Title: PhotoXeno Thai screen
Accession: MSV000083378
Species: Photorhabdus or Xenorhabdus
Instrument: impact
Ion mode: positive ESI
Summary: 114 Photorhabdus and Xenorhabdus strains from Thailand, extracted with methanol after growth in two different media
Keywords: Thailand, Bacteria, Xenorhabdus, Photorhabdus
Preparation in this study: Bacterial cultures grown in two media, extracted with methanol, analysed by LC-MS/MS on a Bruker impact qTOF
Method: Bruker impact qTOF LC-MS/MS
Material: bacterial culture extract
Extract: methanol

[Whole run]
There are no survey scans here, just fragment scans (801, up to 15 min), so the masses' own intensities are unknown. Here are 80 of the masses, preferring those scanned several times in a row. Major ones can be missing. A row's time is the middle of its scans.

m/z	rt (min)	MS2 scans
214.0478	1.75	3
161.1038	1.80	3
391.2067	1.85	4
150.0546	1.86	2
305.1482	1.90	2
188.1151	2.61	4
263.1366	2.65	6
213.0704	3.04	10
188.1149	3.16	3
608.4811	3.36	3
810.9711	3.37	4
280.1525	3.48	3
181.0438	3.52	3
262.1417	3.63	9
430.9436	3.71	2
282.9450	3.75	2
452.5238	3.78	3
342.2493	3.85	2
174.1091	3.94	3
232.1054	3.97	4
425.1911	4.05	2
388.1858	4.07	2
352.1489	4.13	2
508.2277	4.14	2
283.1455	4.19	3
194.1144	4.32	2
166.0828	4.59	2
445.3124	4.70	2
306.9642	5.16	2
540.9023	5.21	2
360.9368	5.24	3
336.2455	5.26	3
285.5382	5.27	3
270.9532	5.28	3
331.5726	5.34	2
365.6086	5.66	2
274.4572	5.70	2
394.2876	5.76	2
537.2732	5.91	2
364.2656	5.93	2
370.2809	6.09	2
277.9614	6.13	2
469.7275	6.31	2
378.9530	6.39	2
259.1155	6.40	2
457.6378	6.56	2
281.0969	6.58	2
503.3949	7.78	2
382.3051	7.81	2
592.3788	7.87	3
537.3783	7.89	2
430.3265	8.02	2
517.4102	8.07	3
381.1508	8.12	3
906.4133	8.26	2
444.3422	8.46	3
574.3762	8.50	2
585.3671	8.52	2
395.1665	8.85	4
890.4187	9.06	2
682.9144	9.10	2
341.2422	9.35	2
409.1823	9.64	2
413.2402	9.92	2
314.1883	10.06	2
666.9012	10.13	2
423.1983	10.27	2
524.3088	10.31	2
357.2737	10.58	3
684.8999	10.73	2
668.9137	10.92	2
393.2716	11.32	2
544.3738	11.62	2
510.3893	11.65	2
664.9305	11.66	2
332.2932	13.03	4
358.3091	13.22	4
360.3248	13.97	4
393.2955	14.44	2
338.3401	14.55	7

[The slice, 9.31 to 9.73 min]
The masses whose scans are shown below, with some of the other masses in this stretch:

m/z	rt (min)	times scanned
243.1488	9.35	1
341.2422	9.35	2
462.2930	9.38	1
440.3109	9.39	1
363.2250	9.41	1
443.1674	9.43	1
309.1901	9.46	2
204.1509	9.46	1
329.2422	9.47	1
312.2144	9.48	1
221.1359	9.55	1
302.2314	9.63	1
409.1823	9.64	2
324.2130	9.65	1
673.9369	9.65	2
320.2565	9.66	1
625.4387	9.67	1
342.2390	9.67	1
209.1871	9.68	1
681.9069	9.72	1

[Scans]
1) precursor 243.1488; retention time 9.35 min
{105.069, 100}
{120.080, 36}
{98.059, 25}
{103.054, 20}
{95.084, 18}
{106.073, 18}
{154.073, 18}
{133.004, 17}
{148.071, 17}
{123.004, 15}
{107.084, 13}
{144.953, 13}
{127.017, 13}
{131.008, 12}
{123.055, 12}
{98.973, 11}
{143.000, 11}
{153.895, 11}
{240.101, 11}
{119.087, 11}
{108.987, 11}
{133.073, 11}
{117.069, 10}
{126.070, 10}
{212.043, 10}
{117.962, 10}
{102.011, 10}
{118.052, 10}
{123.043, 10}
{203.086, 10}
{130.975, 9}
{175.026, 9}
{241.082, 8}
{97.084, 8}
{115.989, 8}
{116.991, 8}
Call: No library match. Ranked ion formulas (unconfirmed): C15H19N2O+, score 0.28. Fragments with one fitting formula: 120.080 C8H10N+, 117.069 C9H9+, 107.084 C8H11+, 105.069 C8H9+, 103.054 C8H7+, 95.084 C7H11+.

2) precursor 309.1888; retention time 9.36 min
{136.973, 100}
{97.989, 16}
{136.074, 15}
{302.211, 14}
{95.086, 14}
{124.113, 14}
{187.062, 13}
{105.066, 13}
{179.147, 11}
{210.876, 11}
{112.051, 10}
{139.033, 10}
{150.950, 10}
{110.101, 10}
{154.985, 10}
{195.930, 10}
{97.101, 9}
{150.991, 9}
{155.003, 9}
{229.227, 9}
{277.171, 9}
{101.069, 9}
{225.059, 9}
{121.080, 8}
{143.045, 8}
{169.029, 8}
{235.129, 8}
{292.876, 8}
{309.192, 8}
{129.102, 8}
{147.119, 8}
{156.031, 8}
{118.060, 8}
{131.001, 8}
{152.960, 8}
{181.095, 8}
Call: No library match. Formula: undetermined. Fragments with one fitting formula: 97.101 C7H13+.

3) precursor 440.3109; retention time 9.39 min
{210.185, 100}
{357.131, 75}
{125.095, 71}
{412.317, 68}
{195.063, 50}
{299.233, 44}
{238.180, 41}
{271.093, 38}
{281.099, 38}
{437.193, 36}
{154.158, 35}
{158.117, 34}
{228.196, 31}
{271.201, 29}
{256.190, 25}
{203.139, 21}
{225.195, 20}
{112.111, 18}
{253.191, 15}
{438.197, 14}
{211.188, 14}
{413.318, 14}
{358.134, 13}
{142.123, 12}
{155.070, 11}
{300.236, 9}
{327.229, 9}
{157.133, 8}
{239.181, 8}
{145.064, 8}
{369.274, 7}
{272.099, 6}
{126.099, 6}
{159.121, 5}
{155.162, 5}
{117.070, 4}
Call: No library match. Formula: undetermined. Fragments with one fitting formula: 157.133 C8H17N2O+, 155.070 C8H11O3+, 154.158 C10H20N+, 125.095 C8H13O+, 112.111 C7H14N+.

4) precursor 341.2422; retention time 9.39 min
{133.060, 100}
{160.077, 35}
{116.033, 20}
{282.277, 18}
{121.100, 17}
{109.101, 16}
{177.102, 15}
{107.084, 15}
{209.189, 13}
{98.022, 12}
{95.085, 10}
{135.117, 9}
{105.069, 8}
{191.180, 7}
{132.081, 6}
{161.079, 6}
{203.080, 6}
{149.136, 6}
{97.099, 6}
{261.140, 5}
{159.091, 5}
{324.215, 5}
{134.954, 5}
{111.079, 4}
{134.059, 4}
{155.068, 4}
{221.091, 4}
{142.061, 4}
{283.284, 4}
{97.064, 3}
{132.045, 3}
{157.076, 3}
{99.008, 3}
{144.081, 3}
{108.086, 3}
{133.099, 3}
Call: A weak lead: FA 14:1 amide of asparagine, C18H32N2O4, [M+H]+. Estimated probability 0.54.
Peak formulas, by exact mass: 95.085: C7H11+; 98.022: C4H4NO2+; 105.069: C8H9+; 107.084: C8H11+; 109.101: C8H13+; 111.079: C7H11O+; 116.033: C4H6NO3+; 121.100: C9H13+; 133.060: C4H9N2O3+; 134.059: C8H8NO+; 155.068: C8H11O3+; 209.189: C14H25O+; 324.215: C18H30NO4+ loss of NH3

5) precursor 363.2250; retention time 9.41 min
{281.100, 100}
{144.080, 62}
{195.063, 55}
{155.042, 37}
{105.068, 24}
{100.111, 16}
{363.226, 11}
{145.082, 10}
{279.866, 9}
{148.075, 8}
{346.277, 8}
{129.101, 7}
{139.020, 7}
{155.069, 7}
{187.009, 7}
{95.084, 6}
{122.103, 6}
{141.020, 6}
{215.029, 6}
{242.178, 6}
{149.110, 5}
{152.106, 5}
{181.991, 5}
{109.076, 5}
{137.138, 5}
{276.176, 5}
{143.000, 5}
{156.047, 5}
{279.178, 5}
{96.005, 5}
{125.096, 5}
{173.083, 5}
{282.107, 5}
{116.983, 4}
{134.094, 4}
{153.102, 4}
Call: Comes out with scan 4, and the two masses fit one molecule, C18H32N2O4, as [M+H]+ there and [M+Na]+ here. That would make the ion C18H32N2NaO4+.
Peak formulas, by exact mass: 95.084: C7H11+; 96.005: C2H3NNaO2+; 100.111: C6H14N+; 105.068: C8H9+; 148.075: C9H10NO+; 152.106: C9H14NO+; 153.102: C8H13N2O+; 155.069: C8H11O3+; 195.063: C10H11O4+; 363.226: C18H32N2NaO4+ precursor

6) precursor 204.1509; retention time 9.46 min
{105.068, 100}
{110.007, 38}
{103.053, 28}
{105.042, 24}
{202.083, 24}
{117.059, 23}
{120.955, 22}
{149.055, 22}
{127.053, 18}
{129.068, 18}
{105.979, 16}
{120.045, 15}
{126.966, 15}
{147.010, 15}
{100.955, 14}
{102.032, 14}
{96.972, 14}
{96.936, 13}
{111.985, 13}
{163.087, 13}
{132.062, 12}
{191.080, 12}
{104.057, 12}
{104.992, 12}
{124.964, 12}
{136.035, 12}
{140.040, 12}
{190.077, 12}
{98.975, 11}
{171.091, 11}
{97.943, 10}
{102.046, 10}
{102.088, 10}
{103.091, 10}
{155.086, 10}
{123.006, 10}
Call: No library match. Formula: undetermined.

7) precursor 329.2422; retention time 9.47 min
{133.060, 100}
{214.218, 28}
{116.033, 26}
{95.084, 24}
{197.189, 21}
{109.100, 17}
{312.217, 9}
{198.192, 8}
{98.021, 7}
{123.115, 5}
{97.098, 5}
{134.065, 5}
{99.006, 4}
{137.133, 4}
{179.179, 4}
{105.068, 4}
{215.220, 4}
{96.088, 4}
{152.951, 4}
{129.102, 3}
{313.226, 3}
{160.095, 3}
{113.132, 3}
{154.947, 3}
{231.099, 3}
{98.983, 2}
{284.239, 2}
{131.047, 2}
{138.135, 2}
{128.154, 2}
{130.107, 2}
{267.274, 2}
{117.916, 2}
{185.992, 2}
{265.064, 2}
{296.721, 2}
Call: C17H33N2O4+; most likely C17H32N2O4 as [M+H]+. No structure assigned. Estimated probability 0.97.
Peak formulas, by exact mass: 95.084: C7H11+; 99.006: C4H3O3+; 105.068: C8H9+; 109.100: C8H13+; 116.033: C4H6NO3+; 123.115: C9H15+; 133.060: C4H9N2O3+; 179.179: C13H23+

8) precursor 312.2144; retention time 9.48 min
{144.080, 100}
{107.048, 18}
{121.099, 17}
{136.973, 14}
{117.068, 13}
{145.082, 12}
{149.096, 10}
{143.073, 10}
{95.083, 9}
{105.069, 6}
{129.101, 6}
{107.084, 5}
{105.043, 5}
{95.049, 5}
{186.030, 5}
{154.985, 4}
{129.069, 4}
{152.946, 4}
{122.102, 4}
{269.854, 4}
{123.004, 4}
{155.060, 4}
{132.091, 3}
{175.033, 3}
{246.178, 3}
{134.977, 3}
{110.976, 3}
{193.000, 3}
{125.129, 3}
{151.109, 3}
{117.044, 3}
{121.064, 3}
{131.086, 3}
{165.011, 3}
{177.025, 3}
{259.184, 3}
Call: Elutes with scan 7, and the two masses fit one molecule, C17H32N2O4, as [M+H]+ there and [M+H-NH3]+ here. Without that clue: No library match. Ranked ion formulas (unconfirmed): C17H30NO4+, score 0.34. Fragments with one fitting formula: 149.096 C10H13O+, 107.084 C8H11+, 105.069 C8H9+.

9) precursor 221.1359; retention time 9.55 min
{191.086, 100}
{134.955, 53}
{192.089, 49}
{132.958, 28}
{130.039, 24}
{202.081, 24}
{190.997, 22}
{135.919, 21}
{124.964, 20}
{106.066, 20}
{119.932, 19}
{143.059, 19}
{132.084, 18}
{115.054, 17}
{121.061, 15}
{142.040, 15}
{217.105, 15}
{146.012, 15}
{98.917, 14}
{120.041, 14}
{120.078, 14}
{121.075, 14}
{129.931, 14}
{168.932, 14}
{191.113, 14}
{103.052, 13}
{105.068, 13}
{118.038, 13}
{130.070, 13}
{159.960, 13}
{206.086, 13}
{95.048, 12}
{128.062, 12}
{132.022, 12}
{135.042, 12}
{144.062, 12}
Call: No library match. Formula: undetermined. Fragments with one fitting formula: 105.068 C8H9+.

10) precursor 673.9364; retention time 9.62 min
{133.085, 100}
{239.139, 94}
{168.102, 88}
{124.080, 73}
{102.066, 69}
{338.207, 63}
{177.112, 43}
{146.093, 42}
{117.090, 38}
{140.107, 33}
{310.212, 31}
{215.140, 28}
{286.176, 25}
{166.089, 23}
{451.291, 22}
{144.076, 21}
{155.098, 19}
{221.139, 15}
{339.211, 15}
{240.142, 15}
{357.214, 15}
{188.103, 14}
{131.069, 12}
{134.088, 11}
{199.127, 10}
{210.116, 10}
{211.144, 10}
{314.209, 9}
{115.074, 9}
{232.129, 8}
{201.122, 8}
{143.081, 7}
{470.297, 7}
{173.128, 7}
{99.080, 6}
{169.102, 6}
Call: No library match. Formula: undetermined. Fragments with one fitting formula: 140.107 C8H14NO+, 133.085 C6H13O3+, 117.090 C6H13O2+, 99.080 C6H11O+.

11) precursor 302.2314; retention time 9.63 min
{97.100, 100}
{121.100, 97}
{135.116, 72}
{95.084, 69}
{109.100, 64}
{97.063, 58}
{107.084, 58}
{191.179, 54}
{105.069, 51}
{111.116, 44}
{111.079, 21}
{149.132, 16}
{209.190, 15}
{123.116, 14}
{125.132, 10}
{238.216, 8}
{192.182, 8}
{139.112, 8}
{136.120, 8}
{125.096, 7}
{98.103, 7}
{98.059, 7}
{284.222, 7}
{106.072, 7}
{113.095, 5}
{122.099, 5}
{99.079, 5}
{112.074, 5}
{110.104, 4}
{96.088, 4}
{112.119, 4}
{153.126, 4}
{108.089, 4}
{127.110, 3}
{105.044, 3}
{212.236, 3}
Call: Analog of FA 14:1 amide of glycine; mass difference +18.0106, +H2O. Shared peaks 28, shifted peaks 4. Ion formula C16H32NO4+. Most simply water added: a hydrated form, or a less dehydrated ion of the same compound, position undetermined. The link is tentative.
Peak formulas, by exact mass: 95.084: C7H11+; 97.063: C6H9O+; 97.100: C7H13+; 99.079: C6H11O+; 105.069: C8H9+; 107.084: C8H11+; 109.100: C8H13+; 111.079: C7H11O+; 111.116: C8H15+; 112.074: C6H10NO+; 113.095: C7H13O+; 121.100: C9H13+; 123.116: C9H15+; 125.096: C8H13O+; 127.110: C8H15O+; 135.116: C10H15+; 149.132: C11H17+; 153.126: C10H17O+

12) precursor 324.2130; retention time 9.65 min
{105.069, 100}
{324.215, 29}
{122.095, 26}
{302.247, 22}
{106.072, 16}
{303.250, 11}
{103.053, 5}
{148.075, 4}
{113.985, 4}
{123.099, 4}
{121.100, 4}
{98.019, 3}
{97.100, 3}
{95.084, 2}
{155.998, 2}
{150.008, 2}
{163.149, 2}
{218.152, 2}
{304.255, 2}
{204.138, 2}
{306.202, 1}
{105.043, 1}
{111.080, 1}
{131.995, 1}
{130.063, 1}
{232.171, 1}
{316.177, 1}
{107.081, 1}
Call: Ion formula probably C16H31NNaO4+. This ion alone may not settle the call. Estimated probability 0.71.
Peak formulas, by exact mass: 103.053: C8H7+; 105.069: C8H9+; 122.095: C8H12N+; 148.075: C9H10NO+; 324.215: C16H31NNaO4+ precursor

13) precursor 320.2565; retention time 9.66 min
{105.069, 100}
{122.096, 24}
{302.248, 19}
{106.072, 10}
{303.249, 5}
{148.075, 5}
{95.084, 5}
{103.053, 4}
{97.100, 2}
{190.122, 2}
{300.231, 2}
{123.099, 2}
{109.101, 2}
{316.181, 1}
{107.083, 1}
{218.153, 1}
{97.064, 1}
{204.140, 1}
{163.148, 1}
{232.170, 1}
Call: C20H34NO2+; most likely C20H33NO2 as [M+H]+. No structure assigned. Estimated probability 1.00.
Peak formulas, by exact mass: 95.084: C7H11+; 105.069: C8H9+; 122.096: C8H12N+; 148.075: C9H10NO+

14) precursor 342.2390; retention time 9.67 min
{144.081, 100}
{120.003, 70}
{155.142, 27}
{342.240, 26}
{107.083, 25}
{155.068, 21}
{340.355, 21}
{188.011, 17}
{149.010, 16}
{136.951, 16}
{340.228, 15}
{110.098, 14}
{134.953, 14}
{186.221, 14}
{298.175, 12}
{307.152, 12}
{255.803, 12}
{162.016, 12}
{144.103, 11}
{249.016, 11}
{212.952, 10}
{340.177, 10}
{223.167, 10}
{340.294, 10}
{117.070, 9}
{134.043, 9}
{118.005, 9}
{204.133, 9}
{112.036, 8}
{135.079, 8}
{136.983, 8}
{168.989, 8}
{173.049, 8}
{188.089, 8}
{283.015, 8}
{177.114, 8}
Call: Elutes with scan 13, and together they fit one molecule, C20H33NO2, as [M+H]+ there and [M+Na]+ here. That would make the ion C20H33NNaO2+.

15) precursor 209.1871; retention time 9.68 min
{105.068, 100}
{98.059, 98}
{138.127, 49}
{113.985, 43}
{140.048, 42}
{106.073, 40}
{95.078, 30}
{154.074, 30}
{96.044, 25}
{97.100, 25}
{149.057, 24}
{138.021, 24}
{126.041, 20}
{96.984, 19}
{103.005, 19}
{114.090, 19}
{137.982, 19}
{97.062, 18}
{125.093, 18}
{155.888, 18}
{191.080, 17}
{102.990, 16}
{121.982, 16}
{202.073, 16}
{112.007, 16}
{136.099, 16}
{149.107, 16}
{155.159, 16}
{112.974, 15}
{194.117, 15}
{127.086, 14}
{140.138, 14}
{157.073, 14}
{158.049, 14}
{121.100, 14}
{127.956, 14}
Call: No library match. Formula: undetermined. Fragments with one fitting formula: 138.127 C9H16N+, 121.100 C9H13+, 97.100 C7H13+.

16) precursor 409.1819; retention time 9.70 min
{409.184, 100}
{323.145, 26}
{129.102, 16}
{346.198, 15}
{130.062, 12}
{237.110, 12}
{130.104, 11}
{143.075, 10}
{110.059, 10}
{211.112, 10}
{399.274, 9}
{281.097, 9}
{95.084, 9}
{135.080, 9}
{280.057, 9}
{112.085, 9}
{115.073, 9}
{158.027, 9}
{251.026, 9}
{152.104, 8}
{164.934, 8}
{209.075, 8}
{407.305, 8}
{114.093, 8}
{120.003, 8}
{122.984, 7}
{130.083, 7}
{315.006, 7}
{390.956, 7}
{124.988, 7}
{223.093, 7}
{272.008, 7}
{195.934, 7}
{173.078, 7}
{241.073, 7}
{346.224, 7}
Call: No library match. Formula: undetermined. Fragments with one fitting formula: 135.080 C9H11O+, 95.084 C7H11+.

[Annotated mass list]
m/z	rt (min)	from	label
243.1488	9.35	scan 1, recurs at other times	unassigned (perhaps background, or a peak's tail)
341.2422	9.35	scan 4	tentatively FA 14:1 amide of asparagine, C18H32N2O4 [M+H]+
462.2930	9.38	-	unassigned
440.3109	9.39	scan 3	unassigned
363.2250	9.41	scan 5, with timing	probably [M+Na]+ of the molecule that gives 341.2422 (tentatively FA 14:1 amide of asparagine)
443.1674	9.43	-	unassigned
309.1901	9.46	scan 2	unassigned
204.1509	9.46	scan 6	unassigned
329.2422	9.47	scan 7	probably C17H32N2O4 [M+H]+
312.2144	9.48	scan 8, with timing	probably [M+H-NH3]+ of the molecule that gives 329.2422 (C17H32N2O4)
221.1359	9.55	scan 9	unassigned
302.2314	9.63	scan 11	C16H32NO4+
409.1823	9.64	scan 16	unassigned
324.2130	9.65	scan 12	tentatively C16H31NNaO4+
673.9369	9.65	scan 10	unassigned
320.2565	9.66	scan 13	probably C20H33NO2 [M+H]+
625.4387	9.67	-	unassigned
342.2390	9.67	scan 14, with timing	probably [M+Na]+ of the molecule that gives 320.2565 (C20H33NO2)
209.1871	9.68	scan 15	unassigned
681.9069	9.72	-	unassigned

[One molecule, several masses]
- At 9.35 min, 2 masses probably come from one molecule, tentatively FA 14:1 amide of asparagine (C18H32N2O4): 341.2422 [M+H]+ and 363.2250 [M+Na]+.
- At 9.47 min, 2 masses probably come from one molecule, C17H32N2O4: 329.2422 [M+H]+ and 312.2144 [M+H-NH3]+.
- At 9.66 min, 2 masses probably come from one molecule, C20H33NO2: 320.2565 [M+H]+ and 342.2390 [M+Na]+.